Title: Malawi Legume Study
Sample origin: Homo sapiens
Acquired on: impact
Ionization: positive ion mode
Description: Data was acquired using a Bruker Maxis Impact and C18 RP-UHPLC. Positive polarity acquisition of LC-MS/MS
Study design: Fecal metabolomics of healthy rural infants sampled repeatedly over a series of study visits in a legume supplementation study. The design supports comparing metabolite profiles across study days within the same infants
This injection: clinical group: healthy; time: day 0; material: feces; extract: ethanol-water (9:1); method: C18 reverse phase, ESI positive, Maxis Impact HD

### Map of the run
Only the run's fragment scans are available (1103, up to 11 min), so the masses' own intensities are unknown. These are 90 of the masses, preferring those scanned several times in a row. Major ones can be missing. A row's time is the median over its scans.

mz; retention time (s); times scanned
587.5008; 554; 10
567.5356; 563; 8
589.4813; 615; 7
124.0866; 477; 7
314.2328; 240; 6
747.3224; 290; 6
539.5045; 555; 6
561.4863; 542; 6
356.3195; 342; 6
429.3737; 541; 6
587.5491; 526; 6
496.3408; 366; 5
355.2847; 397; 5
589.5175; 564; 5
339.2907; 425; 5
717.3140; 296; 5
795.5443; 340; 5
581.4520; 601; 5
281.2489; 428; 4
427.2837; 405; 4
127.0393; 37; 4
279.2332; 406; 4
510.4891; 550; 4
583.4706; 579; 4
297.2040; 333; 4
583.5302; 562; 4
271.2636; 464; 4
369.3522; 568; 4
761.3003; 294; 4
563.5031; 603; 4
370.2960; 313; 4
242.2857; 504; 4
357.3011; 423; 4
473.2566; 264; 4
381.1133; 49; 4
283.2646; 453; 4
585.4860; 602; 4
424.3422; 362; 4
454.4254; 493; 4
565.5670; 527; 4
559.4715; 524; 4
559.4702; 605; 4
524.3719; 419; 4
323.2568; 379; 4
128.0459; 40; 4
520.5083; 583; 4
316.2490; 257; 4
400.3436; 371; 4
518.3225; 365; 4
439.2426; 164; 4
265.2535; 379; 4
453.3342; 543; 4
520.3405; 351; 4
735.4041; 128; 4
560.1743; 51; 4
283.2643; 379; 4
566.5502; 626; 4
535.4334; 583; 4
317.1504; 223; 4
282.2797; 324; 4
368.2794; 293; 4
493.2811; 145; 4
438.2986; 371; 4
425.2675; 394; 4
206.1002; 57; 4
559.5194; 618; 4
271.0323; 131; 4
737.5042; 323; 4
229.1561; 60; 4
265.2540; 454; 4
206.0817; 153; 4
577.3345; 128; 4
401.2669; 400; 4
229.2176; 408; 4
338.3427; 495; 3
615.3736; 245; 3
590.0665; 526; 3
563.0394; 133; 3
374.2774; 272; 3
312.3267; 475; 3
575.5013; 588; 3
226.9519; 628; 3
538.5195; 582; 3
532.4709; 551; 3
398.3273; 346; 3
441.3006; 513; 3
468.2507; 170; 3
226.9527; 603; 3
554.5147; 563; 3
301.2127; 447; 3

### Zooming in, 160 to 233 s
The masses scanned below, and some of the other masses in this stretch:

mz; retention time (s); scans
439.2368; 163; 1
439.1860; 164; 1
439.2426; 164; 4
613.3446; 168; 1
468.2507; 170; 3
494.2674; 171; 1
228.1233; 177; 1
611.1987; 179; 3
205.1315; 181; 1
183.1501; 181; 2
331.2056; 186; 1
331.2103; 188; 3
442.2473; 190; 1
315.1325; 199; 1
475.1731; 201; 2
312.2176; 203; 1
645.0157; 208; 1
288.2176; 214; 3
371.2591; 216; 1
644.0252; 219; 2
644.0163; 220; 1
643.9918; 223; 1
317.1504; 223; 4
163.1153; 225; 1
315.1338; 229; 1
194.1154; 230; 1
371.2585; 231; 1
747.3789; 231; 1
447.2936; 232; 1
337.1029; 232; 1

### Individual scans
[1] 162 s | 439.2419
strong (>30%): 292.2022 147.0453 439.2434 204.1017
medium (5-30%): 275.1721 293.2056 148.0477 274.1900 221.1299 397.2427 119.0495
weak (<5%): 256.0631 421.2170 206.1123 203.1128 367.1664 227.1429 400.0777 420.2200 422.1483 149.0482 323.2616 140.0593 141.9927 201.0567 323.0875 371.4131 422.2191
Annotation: Ion formula probably C25H32N3O4+. The selected precursor is its M+1 isotope peak. Estimated probability 0.56.

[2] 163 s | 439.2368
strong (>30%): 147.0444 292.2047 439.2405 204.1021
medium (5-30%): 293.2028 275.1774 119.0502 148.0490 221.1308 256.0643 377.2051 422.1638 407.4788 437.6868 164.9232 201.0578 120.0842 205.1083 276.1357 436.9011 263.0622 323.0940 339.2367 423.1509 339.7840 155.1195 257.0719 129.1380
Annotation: Ion formula probably C24H31N4O4+. A better scan would help confirm this. Estimated probability 0.57.
Peaks: 119.0502 C8H7O+ | 147.0444 C9H7O2+ | 155.1195 C8H15N2O+ | 204.1021 C12H14NO2+ | 221.1308 C12H17N2O2+ | 275.1774 C16H23N2O2+ | 276.1357 C14H18N3O3+ | 293.2028 C20H25N2+ | 439.2405 C24H31N4O4+ precursor

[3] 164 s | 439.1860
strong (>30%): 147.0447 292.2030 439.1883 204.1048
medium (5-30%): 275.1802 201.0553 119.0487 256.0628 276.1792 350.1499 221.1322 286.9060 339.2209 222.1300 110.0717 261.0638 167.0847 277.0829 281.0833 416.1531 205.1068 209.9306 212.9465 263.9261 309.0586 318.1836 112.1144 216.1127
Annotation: Ion formula probably C24H27N2O6+. A better scan would help confirm this. Estimated probability 0.72.
Peaks: 119.0487 C8H7O+ | 147.0447 C9H7O2+ | 201.0553 C12H9O3+ | 221.1322 C17H17+ | 222.1300 C16H16N+ | 256.0628 C14H10NO4+ | 275.1802 C21H23+ | 277.0829 C13H13N2O5+ | 281.0833 C17H13O4+ | 350.1499 C17H22N2O6+• | 439.1883 C24H27N2O6+ precursor

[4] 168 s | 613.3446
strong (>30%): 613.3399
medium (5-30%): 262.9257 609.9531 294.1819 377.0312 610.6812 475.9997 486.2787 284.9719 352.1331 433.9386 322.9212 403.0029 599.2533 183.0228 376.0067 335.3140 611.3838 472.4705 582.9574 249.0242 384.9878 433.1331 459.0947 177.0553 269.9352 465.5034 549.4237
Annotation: Ion formula probably C26H54NaO14+. This ion alone may not settle the call.

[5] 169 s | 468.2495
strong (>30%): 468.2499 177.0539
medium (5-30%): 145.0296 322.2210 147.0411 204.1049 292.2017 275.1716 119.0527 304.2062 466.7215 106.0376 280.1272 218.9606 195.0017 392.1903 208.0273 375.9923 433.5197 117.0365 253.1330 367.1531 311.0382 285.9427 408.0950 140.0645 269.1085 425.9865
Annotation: Likely formula C26H33N3O5 ([M+H]+, ion C26H34N3O5+).

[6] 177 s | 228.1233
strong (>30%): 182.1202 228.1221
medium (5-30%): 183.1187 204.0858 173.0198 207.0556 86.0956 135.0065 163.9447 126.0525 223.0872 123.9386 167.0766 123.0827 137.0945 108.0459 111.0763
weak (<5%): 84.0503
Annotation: Ion formula probably C11H18NO4+.

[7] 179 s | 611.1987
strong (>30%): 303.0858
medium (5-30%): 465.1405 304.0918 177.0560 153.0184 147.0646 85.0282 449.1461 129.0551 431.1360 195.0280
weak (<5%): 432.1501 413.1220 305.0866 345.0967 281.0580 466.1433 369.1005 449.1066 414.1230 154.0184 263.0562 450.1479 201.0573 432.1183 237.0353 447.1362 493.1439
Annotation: Formula C28H34O15, ion [M+H]+. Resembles Hesperidin (COc1ccc(C2CC(=O)c3c(O)cc(OC4OC(COC5OC(C)C(O)C(O)C5O)C(O)C(O)C4O)cc3O2)cc1O) but not peak for peak; possibly an isomer. Ambiguous: 7-[(2-O-alpha-L-Rhamnopyranosyl-beta-D-glucopyranosyl)oxy]-4',5-dihydroxy-3'-methoxyflavanone (COc1cc(C2CC(=O)c3c(O)cc(OC4OC(CO)C(O)C(O)C4OC4OC(C)C(O)C(O)C4O)cc3O2)ccc1O) fits too. Belongs to Phenylpropanoids and polyketides > Flavonoids.
Peaks: 85.0282 C4H5O2+ | 129.0551 C6H9O3+ | 153.0184 C7H5O4+ | 177.0560 C10H9O3+ | 263.0562 C13H11O6+ | 303.0858 C16H15O6+ | 345.0967 C18H17O7+ | 369.1005 C20H17O7+ | 413.1220 C22H21O8+ | 431.1360 C22H23O9+ | 449.1461 C22H25O10+ | 465.1405 C22H25O11+

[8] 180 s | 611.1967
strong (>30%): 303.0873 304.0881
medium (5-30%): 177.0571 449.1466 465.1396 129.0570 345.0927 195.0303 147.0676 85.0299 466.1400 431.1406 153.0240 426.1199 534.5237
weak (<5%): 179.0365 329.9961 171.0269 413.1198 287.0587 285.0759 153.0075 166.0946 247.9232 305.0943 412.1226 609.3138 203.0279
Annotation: Tentatively Hesperidin, COc1ccc(C2CC(=O)c3c(O)cc(OC4OC(COC5OC(C)C(O)C(O)C5O)C(O)C(O)C4O)cc3O2)cc1O or a related isomer (C28H34O15, [M+H]+). Estimated probability 0.65. Likely class: Flavonoids.
Peaks: 85.0299 C4H5O2+ | 195.0303 C9H7O5+ | 285.0759 C16H13O5+ | 303.0873 C16H15O6+ | 431.1406 C15H27O14+ | 449.1466 C22H25O10+ | 465.1396 C22H25O11+

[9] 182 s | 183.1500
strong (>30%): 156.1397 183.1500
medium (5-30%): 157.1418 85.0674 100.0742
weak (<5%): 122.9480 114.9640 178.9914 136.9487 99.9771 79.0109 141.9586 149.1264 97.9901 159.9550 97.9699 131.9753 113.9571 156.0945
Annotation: Likely formula C10H18N2O ([M+H]+, ion C10H19N2O+). A better scan would help confirm this. Estimated probability 0.92.
Peaks: 156.1397 C9H18NO+ loss of HCN | 183.1500 C10H19N2O+ precursor

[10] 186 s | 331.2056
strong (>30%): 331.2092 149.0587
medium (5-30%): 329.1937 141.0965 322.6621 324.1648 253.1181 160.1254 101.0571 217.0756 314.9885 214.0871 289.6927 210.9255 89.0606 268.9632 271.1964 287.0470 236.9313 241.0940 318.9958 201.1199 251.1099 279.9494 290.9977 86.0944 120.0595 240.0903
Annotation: By mass alone: 89.0606 C4H9O2+.

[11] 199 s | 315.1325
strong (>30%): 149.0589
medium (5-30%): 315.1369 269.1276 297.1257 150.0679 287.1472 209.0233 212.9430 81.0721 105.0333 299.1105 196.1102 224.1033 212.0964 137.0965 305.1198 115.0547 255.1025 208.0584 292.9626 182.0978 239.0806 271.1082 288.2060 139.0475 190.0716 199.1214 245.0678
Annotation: Ion formula probably C17H19N2O4+. A better scan would help confirm this.

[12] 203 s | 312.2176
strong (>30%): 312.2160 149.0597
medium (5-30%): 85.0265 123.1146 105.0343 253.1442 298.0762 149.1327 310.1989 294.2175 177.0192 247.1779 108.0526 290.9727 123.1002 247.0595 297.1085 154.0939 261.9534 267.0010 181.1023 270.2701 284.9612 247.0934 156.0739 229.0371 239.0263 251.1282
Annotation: Ion formula probably C17H30NO4+.

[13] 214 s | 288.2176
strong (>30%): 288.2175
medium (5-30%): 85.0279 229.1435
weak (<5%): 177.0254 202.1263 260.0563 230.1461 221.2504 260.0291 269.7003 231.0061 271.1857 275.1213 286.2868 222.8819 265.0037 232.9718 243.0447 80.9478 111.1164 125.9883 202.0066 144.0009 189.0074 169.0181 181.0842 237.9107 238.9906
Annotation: The ion is C15H30NO4+. Estimated probability 0.99. Likely class: Fatty Acyls.
Peaks: 85.0279 C4H5O2+ | 111.1164 C8H15+ | 229.1435 C12H21O4+ loss of C3H9N | 288.2175 C15H30NO4+ precursor

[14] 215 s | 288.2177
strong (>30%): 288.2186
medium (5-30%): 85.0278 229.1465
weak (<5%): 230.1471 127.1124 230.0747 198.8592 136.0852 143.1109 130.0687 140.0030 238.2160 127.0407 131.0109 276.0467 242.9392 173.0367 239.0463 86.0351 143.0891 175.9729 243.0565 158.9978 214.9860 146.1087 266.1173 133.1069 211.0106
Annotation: The ion is C15H30NO4+. Estimated probability 1.00. Likely class: Fatty Acyls.
Peaks: 85.0278 C4H5O2+ | 127.1124 C8H15O+ | 288.2186 C15H30NO4+ precursor

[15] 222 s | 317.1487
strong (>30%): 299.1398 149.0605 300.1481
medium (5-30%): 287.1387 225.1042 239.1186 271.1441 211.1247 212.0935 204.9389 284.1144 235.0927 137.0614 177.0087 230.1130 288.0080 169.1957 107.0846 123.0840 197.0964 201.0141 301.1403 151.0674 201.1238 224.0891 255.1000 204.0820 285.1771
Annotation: Likely formula C17H20N2O4 ([M+H]+, ion C17H21N2O4+). A better scan would help confirm this. Estimated probability 0.75.
Peaks: 137.0614 C8H9O2+ | 149.0605 C9H9O2+ | 197.0964 C14H13O+ | 201.1238 C9H17N2O3+ | 204.0820 C15H10N+ | 211.1247 C14H15N2+ | 212.0935 C10H14NO4+ | 225.1042 C14H13N2O+ loss of C3H8O3 | 239.1186 C15H15N2O+ loss of C2H6O3 | 271.1441 C16H19N2O2+ loss of CH2O2 | 287.1387 C16H19N2O3+ loss of CH2O | 299.1398 C17H19N2O3+ loss of H2O | 300.1481 C17H20N2O3+•

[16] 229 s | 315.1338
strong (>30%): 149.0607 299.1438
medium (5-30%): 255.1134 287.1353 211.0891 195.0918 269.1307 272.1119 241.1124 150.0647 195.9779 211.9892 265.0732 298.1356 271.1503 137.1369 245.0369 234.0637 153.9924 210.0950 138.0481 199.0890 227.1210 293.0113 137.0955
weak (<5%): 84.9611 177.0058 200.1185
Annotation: Ion formula probably C17H19N2O4+. Estimated probability 0.57.
Peaks: 149.0607 C9H9O2+ | 195.0918 C13H11N2+ | 255.1134 C15H15N2O2+ loss of C2H4O2 | 269.1307 C16H17N2O2+ loss of CH2O2

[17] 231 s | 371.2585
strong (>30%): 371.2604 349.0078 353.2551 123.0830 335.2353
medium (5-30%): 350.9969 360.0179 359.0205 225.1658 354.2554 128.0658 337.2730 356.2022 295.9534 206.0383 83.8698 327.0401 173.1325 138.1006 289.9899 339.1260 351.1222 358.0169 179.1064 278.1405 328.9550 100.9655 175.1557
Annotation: Ion formula probably C24H35O3+. Some main peaks are unassigned, so the spectrum may be mixed.

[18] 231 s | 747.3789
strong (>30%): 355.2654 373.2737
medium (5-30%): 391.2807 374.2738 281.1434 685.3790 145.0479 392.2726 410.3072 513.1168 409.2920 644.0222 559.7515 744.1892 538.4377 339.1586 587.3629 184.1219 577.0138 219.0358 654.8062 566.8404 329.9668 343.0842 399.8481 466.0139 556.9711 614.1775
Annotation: Likely formula C36H58O16 ([M+H]+, ion C36H59O16+). A better scan would help confirm this. Estimated probability 0.75.
Peaks: 339.1586 C21H23O4+ | 343.0842 C18H15O7+ | 355.2654 C24H35O2+ | 373.2737 C24H37O3+ | 392.2726 C27H36O2+• | 409.2920 C31H37+ | 410.3072 C24H42O5+• | 685.3790 C35H57O13+ loss of CH2O3

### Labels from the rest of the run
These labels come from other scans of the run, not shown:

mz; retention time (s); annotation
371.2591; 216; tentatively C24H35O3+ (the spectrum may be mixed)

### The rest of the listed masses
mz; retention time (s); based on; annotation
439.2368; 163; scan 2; tentatively C24H31N4O4+
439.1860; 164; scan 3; tentatively C24H27N2O6+
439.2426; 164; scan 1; perhaps an isotope peak of C25H32N3O4+
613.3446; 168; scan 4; tentatively C26H54NaO14+
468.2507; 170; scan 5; probably C26H33N3O5 [M+H]+
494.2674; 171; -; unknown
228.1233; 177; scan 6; tentatively C11H18NO4+
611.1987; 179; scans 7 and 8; tentatively Hesperidin or an isomer, C28H34O15 [M+H]+
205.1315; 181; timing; probably [M+Na]+ of the molecule that gives 183.1501 (C10H18N2O)
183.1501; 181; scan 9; probably C10H18N2O [M+H]+
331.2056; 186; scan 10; unknown
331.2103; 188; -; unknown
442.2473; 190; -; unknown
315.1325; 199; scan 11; tentatively C17H19N2O4+
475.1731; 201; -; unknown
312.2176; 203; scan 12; tentatively C17H30NO4+
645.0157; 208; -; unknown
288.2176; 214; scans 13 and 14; C15H30NO4+
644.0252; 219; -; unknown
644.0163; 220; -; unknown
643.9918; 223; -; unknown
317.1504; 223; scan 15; probably C17H20N2O4 [M+H]+
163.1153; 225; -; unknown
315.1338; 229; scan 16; tentatively C17H19N2O4+
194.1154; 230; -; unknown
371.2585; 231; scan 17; tentatively C24H35O3+ (the spectrum may be mixed)
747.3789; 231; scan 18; probably C36H58O16 [M+H]+
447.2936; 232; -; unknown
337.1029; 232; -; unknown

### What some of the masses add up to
- At 181 s, 2 masses probably come from one molecule, C10H18N2O: 183.1501 [M+H]+ and 205.1315 [M+Na]+.